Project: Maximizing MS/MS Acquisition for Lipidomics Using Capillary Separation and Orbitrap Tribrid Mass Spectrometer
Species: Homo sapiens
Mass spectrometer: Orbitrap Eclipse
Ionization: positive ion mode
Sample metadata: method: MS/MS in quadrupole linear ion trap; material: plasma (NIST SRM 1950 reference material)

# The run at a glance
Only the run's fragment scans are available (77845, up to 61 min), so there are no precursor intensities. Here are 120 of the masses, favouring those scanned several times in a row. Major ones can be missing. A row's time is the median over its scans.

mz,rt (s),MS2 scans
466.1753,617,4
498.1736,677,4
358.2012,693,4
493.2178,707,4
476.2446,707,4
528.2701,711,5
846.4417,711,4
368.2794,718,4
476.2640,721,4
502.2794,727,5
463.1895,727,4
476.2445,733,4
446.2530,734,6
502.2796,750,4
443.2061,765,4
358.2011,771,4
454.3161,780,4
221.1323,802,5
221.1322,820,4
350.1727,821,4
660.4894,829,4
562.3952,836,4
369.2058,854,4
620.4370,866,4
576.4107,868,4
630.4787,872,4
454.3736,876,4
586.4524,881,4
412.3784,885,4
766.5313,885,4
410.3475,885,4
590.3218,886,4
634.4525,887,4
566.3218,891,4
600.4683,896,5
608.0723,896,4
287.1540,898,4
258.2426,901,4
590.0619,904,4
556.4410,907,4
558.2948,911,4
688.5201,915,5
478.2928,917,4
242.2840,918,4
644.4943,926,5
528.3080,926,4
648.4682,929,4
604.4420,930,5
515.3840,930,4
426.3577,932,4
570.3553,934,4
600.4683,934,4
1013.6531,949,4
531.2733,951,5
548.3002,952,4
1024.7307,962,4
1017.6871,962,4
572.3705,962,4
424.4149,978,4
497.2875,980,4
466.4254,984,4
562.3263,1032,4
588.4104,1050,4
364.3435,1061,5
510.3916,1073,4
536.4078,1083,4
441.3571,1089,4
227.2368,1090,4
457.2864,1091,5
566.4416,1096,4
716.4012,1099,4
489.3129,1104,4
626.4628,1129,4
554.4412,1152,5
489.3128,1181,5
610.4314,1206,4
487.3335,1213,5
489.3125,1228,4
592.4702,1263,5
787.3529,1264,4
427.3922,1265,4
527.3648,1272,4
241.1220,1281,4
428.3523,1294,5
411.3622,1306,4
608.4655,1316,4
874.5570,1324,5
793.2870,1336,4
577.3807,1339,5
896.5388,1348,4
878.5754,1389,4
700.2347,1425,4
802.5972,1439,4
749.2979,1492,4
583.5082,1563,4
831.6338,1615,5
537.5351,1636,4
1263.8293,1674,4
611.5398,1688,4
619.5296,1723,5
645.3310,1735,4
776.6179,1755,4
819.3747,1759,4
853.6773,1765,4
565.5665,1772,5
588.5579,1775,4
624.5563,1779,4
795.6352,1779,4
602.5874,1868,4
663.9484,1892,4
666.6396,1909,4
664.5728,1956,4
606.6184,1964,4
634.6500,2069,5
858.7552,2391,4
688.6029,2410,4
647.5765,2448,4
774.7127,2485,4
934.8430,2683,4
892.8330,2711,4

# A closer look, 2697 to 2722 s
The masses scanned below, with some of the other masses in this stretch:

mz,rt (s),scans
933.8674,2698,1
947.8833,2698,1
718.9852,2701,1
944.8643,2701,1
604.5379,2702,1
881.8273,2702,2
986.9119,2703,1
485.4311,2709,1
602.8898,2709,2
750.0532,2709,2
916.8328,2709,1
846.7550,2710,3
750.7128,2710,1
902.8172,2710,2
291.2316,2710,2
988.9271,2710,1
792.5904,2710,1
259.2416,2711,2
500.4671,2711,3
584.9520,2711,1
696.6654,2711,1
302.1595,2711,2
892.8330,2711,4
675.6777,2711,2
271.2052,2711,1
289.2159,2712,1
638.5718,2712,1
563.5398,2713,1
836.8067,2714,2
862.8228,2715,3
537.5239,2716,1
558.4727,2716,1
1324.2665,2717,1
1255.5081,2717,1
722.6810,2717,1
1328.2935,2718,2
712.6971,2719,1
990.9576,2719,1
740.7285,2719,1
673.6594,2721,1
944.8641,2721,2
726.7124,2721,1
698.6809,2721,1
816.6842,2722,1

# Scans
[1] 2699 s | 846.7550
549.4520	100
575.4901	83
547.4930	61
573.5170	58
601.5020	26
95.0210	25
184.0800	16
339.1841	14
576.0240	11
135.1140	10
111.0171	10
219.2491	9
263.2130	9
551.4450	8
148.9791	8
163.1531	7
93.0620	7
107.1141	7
Ion formula probably C53H100NO6+.

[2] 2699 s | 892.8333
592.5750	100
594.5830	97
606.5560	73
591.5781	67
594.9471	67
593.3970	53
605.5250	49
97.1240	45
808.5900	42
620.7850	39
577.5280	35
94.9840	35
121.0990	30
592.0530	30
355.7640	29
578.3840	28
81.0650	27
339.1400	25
Ion formula C56H110NO6+; adduct and structure open. Some main peaks are unassigned, so the spectrum may be mixed.

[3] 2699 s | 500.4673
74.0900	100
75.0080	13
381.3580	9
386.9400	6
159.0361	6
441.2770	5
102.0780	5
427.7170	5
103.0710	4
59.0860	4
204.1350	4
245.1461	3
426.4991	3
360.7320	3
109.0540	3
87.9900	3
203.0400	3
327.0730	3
Ion formula probably C30H62NO4+. Some main peaks are unassigned, so the spectrum may be mixed.

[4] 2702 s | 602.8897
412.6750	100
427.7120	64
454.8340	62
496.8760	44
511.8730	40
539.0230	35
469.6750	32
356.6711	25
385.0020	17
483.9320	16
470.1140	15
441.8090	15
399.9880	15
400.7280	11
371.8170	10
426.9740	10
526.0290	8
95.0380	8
Likely inorganic or metal-containing ion. Confidence 0.65.

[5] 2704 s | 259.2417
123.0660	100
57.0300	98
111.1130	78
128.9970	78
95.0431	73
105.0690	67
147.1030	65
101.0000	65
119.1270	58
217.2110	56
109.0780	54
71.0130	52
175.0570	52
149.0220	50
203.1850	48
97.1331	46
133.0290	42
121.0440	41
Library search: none. No formula scored well.

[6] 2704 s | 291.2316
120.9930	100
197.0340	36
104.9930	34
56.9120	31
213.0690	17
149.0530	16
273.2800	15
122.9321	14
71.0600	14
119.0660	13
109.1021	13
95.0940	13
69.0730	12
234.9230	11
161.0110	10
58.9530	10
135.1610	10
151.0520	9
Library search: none. No formula scored well.

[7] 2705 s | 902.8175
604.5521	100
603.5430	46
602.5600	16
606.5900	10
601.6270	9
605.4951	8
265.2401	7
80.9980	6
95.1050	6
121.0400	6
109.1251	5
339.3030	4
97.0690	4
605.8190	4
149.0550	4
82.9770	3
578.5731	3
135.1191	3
Ion formula C57H108NO6+; adduct and structure open.

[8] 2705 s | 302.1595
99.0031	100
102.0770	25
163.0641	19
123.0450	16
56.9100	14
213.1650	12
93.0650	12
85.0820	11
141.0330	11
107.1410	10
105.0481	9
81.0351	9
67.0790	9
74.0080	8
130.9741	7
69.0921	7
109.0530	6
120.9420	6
Ion formula C14H24NO6+; adduct and structure open. This scan alone may not settle the call. Some main peaks are unassigned, so the spectrum may be mixed.

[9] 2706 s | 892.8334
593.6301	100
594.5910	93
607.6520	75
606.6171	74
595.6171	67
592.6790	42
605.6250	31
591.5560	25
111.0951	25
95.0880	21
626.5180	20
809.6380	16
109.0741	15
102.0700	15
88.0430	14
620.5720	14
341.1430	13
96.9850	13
Ion formula probably C56H110NO6+.

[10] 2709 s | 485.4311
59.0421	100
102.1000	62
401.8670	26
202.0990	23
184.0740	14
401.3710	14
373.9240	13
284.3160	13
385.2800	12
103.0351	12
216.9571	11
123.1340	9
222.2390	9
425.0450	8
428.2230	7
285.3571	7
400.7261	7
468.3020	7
Ion formula probably C28H57N2O4+. Another ion of the same compound would help confirm this. Some main peaks are unassigned, so the spectrum may be mixed.

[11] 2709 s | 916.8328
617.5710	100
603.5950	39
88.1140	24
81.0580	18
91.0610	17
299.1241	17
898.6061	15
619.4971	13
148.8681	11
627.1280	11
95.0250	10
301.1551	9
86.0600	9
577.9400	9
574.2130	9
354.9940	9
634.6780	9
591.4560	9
Ion formula C58H110NO6+; adduct and structure open. Confidence 0.93.
Peak formulas, by exact mass: 617.5710: C37H77O6+

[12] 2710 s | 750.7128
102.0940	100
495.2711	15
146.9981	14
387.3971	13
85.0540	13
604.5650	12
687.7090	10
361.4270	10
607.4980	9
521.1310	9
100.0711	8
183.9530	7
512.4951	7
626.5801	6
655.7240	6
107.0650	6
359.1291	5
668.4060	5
Likely formula C51H88O2 ([M+NH4]+, ion C51H92NO2+). Some main peaks are unassigned, so the spectrum may be mixed.

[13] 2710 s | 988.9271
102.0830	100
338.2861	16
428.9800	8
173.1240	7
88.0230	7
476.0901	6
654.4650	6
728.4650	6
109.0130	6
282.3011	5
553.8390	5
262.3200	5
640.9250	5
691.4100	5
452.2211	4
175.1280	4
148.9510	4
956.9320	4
Ion formula probably C63H122NO6+. Some main peaks are unassigned, so the spectrum may be mixed.

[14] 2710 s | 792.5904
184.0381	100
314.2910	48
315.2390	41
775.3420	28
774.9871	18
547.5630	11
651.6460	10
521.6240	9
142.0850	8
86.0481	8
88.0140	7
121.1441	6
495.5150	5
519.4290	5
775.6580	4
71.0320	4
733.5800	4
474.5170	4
Likely the lipid PC 38:4 (C46H84NO8P, [M+H-H2O]+). Confidence 0.74.
Peak formulas, by exact mass: 184.0381: C11H6NO2+ | 142.0850: C7H12NO2+

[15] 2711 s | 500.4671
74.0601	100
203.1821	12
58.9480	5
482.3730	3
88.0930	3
Ion formula probably C30H62NO4+. Confidence 0.51.
Peak formulas, by exact mass: 74.0601: C3H8NO+

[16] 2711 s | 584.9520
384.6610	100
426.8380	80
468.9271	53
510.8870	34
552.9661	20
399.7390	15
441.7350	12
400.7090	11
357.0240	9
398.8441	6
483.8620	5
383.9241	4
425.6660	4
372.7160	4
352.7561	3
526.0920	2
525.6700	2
Likely inorganic or metal-containing ion. Confidence 0.65.

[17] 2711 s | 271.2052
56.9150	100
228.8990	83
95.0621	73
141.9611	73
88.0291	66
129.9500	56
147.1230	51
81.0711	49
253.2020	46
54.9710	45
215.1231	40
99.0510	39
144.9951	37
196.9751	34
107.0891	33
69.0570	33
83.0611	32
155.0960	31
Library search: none. No formula scored well.

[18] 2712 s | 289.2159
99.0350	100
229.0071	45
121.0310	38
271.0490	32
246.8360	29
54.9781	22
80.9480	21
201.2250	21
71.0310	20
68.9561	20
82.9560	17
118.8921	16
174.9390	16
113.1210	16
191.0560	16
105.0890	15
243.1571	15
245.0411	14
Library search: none. No formula scored well.

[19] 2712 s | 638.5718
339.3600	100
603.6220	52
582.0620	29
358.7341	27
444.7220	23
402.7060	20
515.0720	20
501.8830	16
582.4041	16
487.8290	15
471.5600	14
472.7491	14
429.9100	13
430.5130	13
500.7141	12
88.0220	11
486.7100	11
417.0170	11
Ion formula probably C39H76NO5+.

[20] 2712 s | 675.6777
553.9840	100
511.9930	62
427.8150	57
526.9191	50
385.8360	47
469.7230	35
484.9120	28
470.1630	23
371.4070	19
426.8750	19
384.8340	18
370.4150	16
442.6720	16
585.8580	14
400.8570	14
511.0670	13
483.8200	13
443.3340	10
Likely inorganic or metal-containing ion. Confidence 0.65.

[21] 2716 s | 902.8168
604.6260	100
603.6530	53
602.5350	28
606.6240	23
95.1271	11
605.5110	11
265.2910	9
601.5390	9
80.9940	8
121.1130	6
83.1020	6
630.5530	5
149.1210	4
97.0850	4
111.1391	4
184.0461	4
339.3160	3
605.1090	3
Ion formula probably C57H108NO6+.

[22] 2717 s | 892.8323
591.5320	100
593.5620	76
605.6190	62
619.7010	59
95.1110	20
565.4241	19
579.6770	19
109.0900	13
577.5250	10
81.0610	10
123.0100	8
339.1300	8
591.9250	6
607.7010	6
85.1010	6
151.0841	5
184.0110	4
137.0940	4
Ion formula probably C56H110NO6+.

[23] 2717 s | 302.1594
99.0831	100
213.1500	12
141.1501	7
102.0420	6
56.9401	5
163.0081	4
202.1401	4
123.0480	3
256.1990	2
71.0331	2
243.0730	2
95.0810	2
Ion formula C14H24NO6+; adduct and structure open. This scan alone may not settle the call. Some main peaks are unassigned, so the spectrum may be mixed.

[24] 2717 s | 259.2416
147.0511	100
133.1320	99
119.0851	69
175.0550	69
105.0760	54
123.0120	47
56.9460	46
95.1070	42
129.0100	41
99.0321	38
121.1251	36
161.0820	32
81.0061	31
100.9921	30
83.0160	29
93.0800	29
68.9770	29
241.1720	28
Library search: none. No formula scored well.

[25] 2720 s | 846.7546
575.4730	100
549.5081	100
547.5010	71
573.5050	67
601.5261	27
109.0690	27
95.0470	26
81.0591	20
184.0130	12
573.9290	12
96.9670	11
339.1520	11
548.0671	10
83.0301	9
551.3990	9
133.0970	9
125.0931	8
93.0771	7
Ion formula probably C53H100NO6+.

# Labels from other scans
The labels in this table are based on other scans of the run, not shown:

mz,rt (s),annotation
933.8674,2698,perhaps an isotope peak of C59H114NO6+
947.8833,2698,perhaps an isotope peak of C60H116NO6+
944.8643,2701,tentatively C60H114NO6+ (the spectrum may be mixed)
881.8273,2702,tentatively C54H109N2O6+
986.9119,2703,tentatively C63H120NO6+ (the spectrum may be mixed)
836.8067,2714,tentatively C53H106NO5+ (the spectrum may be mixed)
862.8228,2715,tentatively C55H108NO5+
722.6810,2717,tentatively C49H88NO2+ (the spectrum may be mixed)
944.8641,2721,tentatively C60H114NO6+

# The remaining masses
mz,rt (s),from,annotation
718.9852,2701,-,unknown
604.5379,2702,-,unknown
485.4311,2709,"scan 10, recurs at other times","tentatively C28H57N2O4+ (the spectrum may be mixed) (perhaps background, or a peak's tail)"
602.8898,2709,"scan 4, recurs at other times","probably an inorganic or metal-containing ion (perhaps background, or a peak's tail)"
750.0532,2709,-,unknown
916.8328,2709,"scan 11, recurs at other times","C58H110NO6+ (perhaps background, or a peak's tail)"
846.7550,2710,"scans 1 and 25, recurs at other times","tentatively C53H100NO6+ (perhaps background, or a peak's tail)"
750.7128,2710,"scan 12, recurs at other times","probably C51H88O2 [M+NH4]+ (the spectrum may be mixed) (perhaps background, or a peak's tail)"
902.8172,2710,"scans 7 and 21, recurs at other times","probably C57H108NO6+ (perhaps background, or a peak's tail)"
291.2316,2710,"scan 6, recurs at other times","unknown (perhaps background, or a peak's tail)"
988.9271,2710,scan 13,tentatively C63H122NO6+ (the spectrum may be mixed)
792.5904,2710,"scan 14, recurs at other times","likely PC 38:4, C46H84NO8P [M+H-H2O]+ (perhaps background, or a peak's tail)"
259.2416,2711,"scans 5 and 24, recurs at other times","unknown (perhaps background, or a peak's tail)"
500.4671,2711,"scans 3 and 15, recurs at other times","tentatively C30H62NO4+ (the spectrum may be mixed) (perhaps background, or a peak's tail)"
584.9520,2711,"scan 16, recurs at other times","probably an inorganic or metal-containing ion (perhaps background, or a peak's tail)"
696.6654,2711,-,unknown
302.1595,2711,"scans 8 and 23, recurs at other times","probably C14H24NO6+ (the spectrum may be mixed) (perhaps background, or a peak's tail)"
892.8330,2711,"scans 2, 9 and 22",probably C56H110NO6+ (the spectrum may be mixed)
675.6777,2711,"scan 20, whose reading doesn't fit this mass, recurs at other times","unknown (perhaps background, or a peak's tail)"
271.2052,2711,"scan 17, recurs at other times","unknown (perhaps background, or a peak's tail)"
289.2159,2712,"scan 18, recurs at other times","unknown (perhaps background, or a peak's tail)"
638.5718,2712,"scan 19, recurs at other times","tentatively C39H76NO5+ (perhaps background, or a peak's tail)"
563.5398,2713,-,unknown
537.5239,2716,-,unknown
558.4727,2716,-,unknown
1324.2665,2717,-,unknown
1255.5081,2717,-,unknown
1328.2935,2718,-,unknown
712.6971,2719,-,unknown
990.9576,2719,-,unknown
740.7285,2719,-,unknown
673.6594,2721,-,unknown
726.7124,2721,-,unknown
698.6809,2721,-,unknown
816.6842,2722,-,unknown